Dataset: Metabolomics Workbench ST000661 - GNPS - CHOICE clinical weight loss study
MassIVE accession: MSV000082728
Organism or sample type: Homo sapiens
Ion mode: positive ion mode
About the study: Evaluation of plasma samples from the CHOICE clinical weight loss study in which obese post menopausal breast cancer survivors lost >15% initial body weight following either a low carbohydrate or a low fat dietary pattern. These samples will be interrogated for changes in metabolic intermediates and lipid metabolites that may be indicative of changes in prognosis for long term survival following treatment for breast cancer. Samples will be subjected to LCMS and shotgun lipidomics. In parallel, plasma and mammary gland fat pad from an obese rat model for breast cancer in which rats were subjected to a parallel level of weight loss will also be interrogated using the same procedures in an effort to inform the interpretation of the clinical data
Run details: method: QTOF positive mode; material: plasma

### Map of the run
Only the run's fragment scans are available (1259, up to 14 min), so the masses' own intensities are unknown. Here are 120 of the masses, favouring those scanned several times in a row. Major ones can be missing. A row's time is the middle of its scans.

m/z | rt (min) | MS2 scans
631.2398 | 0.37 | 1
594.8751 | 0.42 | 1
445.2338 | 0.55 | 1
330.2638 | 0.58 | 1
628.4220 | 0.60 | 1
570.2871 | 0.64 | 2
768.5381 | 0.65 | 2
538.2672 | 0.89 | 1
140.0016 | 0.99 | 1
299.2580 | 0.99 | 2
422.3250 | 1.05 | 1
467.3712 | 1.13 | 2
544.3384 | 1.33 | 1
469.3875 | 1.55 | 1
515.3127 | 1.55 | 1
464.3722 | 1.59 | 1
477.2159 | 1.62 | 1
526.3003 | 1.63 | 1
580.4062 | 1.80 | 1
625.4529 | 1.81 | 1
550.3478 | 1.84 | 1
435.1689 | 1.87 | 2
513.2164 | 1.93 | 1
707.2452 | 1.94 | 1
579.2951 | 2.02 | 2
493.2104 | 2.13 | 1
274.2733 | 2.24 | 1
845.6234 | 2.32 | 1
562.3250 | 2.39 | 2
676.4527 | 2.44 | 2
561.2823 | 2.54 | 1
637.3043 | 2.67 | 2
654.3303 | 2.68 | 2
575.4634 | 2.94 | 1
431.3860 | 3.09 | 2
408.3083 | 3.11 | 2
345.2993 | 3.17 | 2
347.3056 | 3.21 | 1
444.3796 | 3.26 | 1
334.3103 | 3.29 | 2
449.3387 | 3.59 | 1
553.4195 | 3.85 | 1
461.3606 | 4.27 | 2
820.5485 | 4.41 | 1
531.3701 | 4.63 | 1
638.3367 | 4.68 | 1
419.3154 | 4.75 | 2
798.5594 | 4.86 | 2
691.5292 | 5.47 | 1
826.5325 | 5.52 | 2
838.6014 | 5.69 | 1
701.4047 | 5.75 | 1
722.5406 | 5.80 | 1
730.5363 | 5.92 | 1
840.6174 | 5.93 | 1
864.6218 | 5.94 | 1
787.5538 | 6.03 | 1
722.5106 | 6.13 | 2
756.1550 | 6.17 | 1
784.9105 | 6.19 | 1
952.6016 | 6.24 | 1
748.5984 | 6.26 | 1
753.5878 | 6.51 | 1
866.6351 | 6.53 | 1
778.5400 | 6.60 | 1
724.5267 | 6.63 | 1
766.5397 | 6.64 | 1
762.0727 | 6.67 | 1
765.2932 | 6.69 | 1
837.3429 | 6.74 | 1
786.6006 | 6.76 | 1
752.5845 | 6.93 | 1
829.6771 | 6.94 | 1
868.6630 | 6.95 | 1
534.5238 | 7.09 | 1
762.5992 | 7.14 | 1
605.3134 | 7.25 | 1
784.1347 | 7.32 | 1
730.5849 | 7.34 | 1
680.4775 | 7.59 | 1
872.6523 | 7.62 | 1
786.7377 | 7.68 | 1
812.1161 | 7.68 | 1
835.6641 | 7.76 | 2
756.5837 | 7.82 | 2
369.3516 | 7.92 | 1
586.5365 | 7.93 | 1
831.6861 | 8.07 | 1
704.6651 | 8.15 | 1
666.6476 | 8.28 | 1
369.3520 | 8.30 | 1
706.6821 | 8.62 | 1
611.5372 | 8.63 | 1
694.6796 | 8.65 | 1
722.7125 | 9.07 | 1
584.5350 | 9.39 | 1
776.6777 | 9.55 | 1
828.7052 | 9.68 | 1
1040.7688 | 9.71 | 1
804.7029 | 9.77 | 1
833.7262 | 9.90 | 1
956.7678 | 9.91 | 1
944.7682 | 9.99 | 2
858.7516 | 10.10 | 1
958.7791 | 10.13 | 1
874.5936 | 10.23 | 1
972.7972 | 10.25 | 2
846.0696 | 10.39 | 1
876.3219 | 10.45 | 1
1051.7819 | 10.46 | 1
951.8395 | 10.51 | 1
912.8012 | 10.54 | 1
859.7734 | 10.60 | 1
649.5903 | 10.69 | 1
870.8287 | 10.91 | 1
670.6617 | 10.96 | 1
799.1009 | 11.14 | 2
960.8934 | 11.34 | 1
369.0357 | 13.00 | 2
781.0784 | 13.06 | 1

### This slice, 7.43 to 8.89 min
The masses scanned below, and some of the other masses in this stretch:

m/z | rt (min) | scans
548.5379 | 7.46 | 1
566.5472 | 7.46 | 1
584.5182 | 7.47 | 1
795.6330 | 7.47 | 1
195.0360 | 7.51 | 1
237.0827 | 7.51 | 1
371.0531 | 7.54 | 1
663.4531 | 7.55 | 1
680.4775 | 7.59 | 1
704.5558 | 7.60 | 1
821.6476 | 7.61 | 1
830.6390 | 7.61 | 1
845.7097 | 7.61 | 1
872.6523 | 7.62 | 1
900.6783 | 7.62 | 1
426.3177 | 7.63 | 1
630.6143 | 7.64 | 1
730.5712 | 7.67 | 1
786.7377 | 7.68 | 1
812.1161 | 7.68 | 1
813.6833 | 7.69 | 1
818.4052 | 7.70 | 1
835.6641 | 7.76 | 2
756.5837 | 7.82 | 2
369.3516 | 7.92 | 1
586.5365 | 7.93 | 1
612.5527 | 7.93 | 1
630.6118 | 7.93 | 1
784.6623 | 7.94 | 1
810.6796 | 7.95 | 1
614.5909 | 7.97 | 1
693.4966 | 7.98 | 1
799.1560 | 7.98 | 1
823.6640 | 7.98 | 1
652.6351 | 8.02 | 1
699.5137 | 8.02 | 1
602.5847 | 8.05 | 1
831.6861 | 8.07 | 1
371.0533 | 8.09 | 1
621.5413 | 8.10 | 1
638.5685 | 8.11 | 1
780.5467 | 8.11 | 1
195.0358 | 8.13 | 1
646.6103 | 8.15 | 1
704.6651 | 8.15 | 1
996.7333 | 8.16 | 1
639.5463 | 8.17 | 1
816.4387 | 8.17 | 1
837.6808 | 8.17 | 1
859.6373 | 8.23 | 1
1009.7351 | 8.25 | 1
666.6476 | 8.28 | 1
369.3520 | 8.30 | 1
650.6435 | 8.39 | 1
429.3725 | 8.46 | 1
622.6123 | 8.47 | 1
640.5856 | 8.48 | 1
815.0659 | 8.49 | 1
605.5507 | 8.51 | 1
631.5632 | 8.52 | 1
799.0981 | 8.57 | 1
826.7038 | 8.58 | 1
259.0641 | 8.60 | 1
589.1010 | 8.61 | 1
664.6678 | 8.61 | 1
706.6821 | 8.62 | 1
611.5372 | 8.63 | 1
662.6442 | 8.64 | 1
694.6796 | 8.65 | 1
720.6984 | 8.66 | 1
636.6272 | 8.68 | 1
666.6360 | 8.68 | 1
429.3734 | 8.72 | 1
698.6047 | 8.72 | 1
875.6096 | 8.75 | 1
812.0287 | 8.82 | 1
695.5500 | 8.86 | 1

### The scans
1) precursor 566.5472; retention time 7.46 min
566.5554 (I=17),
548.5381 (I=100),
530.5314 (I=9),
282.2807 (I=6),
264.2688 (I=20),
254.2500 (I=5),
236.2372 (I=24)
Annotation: Tentatively the lipid Cer 36:1;O2 (C36H71NO3, [M+H]+).
Peaks: 236.2372: C16H30N+ | 264.2688: C18H34N+ | 282.2807: C18H36NO+ | 530.5314: C36H68NO+ loss of 2 H2O | 548.5381: C36H70NO2+ loss of H2O | 566.5554: C36H72NO3+ (precursor)

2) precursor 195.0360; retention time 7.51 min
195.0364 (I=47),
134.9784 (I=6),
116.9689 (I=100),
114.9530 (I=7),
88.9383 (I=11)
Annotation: Reads as inorganic or metal-containing ion.

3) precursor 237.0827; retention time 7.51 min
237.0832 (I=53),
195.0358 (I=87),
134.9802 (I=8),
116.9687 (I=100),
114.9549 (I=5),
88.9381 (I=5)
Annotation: Reads as inorganic or metal-containing ion.

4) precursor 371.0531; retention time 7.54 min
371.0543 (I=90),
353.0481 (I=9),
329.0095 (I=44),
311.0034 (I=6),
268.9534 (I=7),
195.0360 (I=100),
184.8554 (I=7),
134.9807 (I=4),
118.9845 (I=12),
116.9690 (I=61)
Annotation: Reads as metal adduct ion.

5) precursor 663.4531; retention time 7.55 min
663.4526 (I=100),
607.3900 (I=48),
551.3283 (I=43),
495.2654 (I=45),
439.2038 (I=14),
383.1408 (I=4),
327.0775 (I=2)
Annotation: Neutral formula C42H63O4P ([M+H]+); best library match Tris(2,4-di-tert-butylphenyl)phosphate, SMILES P(=O)(Oc1ccc(C(C)(C)C)cc1C(C)(C)C)(Oc1ccc(C(C)(C)C)cc1C(C)(C)C)Oc1ccc(C(C)(C)C)cc1C(C)(C)C. Belongs to Organic phosphoric acids and derivatives.
Peaks: 383.1408: C22H24O4P+ | 439.2038: C26H32O4P+ | 495.2654: C30H40O4P+ | 551.3283: C34H48O4P+ | 607.3900: C38H56O4P+ loss of C4H8 | 663.4526: C42H64O4P+ (precursor)

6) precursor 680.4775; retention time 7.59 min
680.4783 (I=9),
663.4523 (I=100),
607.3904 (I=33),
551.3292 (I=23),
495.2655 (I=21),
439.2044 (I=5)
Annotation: Elutes with scan 5, and together they fit one molecule, C42H63O4P, as [M+H]+ there and [M+NH4]+ here. Likely Tris(2,4-di-tert-butylphenyl)phosphate, CC(C)(C)c1ccc(OP(=O)(Oc2ccc(C(C)(C)C)cc2C(C)(C)C)Oc2ccc(C(C)(C)C)cc2C(C)(C)C)c(C(C)(C)C)c1 (C42H63O4P, [M+NH4]+). Likely class: Organic phosphoric acids and derivatives.
Peaks: 439.2044: C26H32O4P+ | 495.2655: C30H40O4P+ | 551.3292: C34H48O4P+ | 607.3904: C38H56O4P+ loss of C4H11N | 663.4523: C42H64O4P+ loss of NH3 | 680.4783: C42H67NO4P+ (precursor)
Chance of each structure for C42H63O4P [M+NH4]+: Tris(2,4-di-tert-butylphenyl)phosphate, CC(C)(C)c1ccc(OP(=O)(Oc2ccc(C(C)(C)C)cc2C(C)(C)C)Oc2ccc(C(C)(C)C)cc2C(C)(C)C)c(C(C)(C)C)c1 73% | tris(3,5-ditert-butylphenyl) phosphate, CC(C)(C)c1cc(OP(=O)(Oc2cc(C(C)(C)C)cc(C(C)(C)C)c2)Oc2cc(C(C)(C)C)cc(C(C)(C)C)c2)cc(C(C)(C)C)c1 4% | other 23%

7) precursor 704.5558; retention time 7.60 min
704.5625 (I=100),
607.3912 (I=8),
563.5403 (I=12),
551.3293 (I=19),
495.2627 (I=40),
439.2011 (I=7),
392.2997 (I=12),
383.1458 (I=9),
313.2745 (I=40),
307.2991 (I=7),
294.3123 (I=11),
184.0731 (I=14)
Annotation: The ion is C39H79NO7P+.

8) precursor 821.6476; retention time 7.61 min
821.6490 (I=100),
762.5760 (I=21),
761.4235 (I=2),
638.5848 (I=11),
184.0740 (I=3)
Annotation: Likely the lipid SM 41:2;O2 (C46H91N2O6P, [M+Na]+).
Peaks: 762.5760: C43H82NNaO6P+ loss of C3H9N | 821.6490: C46H91N2NaO6P+ (precursor)

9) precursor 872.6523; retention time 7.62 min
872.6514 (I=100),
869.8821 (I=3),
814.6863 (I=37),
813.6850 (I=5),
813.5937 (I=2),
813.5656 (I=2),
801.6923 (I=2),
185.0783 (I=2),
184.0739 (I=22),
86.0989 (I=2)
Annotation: Tentative composition C50H92NNaO7P+.

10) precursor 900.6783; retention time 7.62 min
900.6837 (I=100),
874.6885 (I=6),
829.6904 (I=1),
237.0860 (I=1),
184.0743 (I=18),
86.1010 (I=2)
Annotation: Ion C54H95NO7P+, likely [M+H]+ of C54H94NO7P; structure open. A better scan would help confirm this.
Peaks: 184.0743: C5H15NO4P+ | 900.6837: C54H95NO7P+ (precursor)

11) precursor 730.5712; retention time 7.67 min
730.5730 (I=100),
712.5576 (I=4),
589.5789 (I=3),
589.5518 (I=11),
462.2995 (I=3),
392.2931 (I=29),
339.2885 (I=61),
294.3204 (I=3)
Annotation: Tentatively the lipid PE O-36:2 (C41H80NO7P, [M+H]+).
Peaks: 339.2885: C21H39O3+ | 392.2931: C20H43NO4P+ | 462.2995: C23H45NO6P+ | 730.5730: C41H81NO7P+ (precursor)

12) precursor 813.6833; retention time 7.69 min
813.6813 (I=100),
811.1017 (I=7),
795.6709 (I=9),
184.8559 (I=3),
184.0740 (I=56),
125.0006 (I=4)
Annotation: Fragments are those of a sphingomyelin. Mass fits SM 42:2;O2, C47H93N2O6P, as [M+H]+.
Peaks: 125.0006: C2H6O4P+ | 184.0740: C5H15NO4P+ | 795.6709: C47H92N2O5P+ loss of H2O | 813.6813: C47H94N2O6P+ (precursor)

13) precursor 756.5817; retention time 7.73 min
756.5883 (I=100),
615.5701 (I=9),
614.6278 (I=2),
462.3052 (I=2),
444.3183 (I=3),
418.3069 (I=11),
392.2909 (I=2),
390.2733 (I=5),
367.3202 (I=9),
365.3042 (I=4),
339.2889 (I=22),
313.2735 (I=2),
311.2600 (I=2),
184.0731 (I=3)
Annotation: Tentative composition C43H81NO7P+. What was isolated is the M+2 isotope of that ion.

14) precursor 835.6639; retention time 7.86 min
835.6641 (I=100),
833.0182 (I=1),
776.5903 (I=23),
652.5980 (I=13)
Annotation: Elutes with scan 12, and the two masses fit one molecule, C47H93N2O6P, as [M+H]+ there and [M+Na]+ here. Likely the lipid SM 42:2;O2 (C47H93N2O6P, [M+Na]+).
Peaks: 776.5903: C44H84NNaO6P+ loss of C3H9N | 835.6641: C47H93N2NaO6P+ (precursor)

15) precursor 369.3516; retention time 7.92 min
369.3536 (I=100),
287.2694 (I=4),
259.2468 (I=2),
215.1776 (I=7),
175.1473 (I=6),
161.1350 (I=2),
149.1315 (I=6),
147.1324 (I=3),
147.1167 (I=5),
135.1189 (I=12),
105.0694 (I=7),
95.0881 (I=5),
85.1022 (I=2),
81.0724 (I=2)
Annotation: Tentative composition C27H45+.

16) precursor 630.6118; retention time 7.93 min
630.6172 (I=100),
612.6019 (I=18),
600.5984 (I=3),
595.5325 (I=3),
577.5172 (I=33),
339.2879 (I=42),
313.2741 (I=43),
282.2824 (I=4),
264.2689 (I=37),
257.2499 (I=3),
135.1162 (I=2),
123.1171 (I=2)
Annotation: Neutral losses: H2O to 612.6019. Small ions: 135.1162 C10H15+.

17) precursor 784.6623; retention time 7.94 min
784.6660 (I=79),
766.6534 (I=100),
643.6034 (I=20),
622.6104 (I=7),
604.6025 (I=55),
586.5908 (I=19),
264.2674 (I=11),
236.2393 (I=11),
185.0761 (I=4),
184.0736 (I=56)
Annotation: Neutral losses: H2O to 766.6534, C6H12O6 to 604.6025.

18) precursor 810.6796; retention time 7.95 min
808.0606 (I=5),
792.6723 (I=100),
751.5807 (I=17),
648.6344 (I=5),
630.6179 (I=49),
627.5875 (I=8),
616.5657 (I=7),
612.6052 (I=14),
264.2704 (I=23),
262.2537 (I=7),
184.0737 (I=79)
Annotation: Neutral losses: H2O to 792.6723, C6H12O6 to 630.6179.

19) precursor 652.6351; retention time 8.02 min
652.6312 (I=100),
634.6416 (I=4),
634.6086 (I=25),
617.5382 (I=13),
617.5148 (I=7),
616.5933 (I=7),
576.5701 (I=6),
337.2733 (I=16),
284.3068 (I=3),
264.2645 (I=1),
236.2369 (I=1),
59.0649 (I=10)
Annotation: Reads as inorganic or metal-containing ion.

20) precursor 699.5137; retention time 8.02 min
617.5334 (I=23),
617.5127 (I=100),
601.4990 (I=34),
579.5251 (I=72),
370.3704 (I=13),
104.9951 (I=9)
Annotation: Reads as inorganic or metal-containing ion.

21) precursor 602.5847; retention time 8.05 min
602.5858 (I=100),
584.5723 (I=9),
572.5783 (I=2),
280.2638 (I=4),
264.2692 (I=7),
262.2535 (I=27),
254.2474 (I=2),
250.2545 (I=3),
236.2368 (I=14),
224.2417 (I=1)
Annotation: Tentatively the lipid Cer 40:2;O2 (C40H77NO3, [M+H-H2O]+).
Peaks: 236.2368: C16H30N+ | 250.2545: C17H32N+ | 254.2474: C16H32NO+ | 262.2535: C18H32N+ | 264.2692: C18H34N+ | 280.2638: C18H34NO+ | 572.5783: C39H74NO+ loss of CH2O | 602.5858: C40H76NO2+ (precursor)

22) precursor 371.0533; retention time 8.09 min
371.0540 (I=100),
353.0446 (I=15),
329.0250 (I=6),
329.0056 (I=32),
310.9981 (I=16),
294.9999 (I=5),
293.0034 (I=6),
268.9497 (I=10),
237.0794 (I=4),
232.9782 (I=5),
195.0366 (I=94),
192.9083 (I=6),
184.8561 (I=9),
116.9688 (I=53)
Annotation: Reads as metal adduct ion.

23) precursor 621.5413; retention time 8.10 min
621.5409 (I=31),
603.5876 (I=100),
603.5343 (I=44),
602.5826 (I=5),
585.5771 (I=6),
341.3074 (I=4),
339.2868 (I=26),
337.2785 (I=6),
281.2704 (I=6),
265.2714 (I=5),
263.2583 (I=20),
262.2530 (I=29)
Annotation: Tentative composition C39H73O5+. Much of the strong signal is not assigned to this ion.

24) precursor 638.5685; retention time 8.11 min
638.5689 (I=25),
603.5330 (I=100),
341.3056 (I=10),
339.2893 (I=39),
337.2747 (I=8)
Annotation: [M+NH4]+ of DG 18:1_18:1, C39H72O5 (rule-based lipid annotation).
Peaks: 337.2747: C21H37O3+ | 339.2893: C21H39O3+ | 341.3056: C21H41O3+ | 603.5330: C39H71O4+ loss of H2O + NH3 | 638.5689: C39H76NO5+ (precursor)

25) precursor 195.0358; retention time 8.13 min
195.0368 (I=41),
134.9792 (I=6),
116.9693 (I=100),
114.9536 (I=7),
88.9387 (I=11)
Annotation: Reads as inorganic or metal-containing ion.

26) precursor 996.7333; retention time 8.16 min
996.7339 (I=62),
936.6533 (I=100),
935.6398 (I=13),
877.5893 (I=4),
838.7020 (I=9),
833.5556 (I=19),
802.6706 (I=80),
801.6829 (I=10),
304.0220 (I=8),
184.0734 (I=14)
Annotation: Likely the lipid Hex2Cer 42:1;O2 (C54H103NO13, [M+Na]+). Another ion of the same compound would help confirm this.
Peaks: 801.6829: C47H93O9+ | 838.7020: C46H96NO11+ | 996.7339: C54H103NNaO13+ (precursor)

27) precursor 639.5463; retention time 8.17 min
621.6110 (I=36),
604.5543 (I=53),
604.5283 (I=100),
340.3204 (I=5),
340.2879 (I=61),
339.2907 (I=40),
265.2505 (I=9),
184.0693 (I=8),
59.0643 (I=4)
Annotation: Tentative composition C41H76KO2+. Another ion of the same compound would help confirm this. Much of the strong signal is not assigned to this ion.

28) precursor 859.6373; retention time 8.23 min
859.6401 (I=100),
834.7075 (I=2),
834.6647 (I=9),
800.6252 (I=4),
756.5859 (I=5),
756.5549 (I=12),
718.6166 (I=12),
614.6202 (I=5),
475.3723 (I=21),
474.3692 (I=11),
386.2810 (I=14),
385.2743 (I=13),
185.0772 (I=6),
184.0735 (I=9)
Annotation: Tentative composition C51H89NO7P+. What was isolated is the M+1 isotope of that ion.

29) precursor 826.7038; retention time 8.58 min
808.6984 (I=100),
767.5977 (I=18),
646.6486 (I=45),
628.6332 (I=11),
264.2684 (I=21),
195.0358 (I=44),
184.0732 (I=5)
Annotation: Tentative composition C49H97NO6P+. Another ion of the same compound would help confirm this.
Peaks: 184.0732: C5H15NO4P+ | 264.2684: C18H34N+ | 646.6486: C43H84NO2+ | 808.6984: C49H95NO5P+ loss of H2O

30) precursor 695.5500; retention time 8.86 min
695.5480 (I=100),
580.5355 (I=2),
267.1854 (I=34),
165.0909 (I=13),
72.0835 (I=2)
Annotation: Ranked ion formulas (unconfirmed): C47H71N2O2+ 0.14.

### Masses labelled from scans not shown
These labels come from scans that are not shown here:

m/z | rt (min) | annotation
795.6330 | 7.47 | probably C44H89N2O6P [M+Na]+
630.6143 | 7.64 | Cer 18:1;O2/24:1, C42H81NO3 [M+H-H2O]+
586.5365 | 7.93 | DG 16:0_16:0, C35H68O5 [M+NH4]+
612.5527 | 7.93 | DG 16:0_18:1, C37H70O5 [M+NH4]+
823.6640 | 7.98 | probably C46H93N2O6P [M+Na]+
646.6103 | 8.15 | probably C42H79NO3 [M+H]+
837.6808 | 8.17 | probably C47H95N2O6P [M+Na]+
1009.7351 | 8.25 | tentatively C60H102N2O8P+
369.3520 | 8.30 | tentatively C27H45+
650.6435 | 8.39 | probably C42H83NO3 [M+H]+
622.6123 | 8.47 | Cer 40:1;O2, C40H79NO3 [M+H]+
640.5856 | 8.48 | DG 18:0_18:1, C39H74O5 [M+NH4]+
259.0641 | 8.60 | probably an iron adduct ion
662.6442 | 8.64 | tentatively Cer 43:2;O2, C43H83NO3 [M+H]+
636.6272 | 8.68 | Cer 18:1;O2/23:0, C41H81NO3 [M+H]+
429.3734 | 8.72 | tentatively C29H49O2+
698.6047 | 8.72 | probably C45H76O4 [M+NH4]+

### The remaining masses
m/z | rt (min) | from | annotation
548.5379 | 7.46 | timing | probably [M+H-H2O]+ of the molecule that gives 566.5472 (tentatively Cer 36:1;O2)
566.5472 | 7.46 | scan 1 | tentatively Cer 36:1;O2, C36H71NO3 [M+H]+
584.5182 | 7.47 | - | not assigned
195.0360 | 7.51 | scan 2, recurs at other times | probably an inorganic or metal-containing ion (perhaps background, or a peak's tail)
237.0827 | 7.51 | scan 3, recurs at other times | probably an inorganic or metal-containing ion (perhaps background, or a peak's tail)
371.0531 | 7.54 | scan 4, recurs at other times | probably a metal adduct ion (perhaps background, or a peak's tail)
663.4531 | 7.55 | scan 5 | putatively Tris(2,4-di-tert-butylphenyl)phosphate, C42H63O4P [M+H]+, usually a lab contaminant
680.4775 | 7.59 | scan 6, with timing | probably [M+NH4]+ of the molecule that gives 663.4531 (putatively Tris(2,4-di-tert-butylphenyl)phosphate), usually a lab contaminant
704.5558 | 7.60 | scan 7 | probably C39H79NO7P+
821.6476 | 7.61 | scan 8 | likely SM 41:2;O2, C46H91N2O6P [M+Na]+
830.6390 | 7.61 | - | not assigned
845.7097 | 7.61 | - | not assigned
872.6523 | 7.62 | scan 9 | tentatively C50H92NNaO7P+
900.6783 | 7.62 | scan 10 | probably C54H94NO7P [M+H]+
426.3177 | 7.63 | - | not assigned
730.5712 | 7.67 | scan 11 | tentatively PE O-36:2, C41H80NO7P [M+H]+
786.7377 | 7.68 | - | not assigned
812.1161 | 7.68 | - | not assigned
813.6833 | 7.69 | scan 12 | SM 42:2;O2, C47H93N2O6P [M+H]+
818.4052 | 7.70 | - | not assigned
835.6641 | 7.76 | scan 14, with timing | probably [M+Na]+ of the molecule that gives 813.6833 (SM 42:2;O2)
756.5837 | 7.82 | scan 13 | perhaps an isotope peak of C43H81NO7P+
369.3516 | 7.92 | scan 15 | tentatively C27H45+
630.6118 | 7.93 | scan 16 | not assigned
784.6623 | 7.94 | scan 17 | not assigned
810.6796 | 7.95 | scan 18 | not assigned
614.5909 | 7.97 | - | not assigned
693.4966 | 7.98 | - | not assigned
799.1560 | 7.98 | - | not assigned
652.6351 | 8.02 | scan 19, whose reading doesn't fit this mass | not assigned
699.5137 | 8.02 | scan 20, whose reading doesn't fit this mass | not assigned
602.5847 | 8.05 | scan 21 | tentatively Cer 40:2;O2, C40H77NO3 [M+H-H2O]+
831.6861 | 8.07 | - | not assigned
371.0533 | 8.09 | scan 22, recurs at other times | probably a metal adduct ion (perhaps background, or a peak's tail)
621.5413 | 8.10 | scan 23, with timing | probably [M+H]+ of the molecule that gives 638.5685 (DG 18:1_18:1)
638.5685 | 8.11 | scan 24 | DG 18:1_18:1, C39H72O5 [M+NH4]+
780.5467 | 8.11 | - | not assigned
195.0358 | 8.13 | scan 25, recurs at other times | probably an inorganic or metal-containing ion (perhaps background, or a peak's tail)
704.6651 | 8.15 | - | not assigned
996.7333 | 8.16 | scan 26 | likely Hex2Cer 42:1;O2, C54H103NO13 [M+Na]+
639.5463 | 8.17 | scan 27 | tentatively C41H76KO2+ (the spectrum may be mixed)
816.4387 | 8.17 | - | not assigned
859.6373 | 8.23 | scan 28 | perhaps an isotope peak of C51H89NO7P+
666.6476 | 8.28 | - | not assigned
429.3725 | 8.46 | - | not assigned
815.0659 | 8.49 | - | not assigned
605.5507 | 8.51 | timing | probably [M+H-H2O]+ of the molecule that gives 640.5856 (DG 18:0_18:1)
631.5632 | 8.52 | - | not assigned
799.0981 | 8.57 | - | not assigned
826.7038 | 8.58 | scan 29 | tentatively C49H97NO6P+
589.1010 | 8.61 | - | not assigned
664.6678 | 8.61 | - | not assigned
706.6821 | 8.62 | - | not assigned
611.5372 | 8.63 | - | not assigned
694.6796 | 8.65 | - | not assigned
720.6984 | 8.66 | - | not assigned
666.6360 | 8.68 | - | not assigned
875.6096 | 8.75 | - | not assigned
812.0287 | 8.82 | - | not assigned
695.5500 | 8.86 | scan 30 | not assigned

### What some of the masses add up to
- At 7.46 min, 2 masses probably come from one molecule, tentatively Cer 36:1;O2 (C36H71NO3): 566.5472 [M+H]+ and 548.5379 [M+H-H2O]+.
- At 7.55 min, 2 masses probably come from one molecule, putatively Tris(2,4-di-tert-butylphenyl)phosphate (C42H63O4P), usually a lab contaminant: 663.4531 [M+H]+ and 680.4775 [M+NH4]+.
- At 7.69 min, 2 masses probably come from one molecule, SM 42:2;O2 (C47H93N2O6P): 813.6833 [M+H]+ and 835.6641 [M+Na]+.
- At 8.11 min, 2 masses probably come from one molecule, DG 18:1_18:1 (C39H72O5): 638.5685 [M+NH4]+ and 621.5413 [M+H]+.
- At 8.48 min, 2 masses probably come from one molecule, DG 18:0_18:1 (C39H74O5): 640.5856 [M+NH4]+ and 605.5507 [M+H-H2O]+.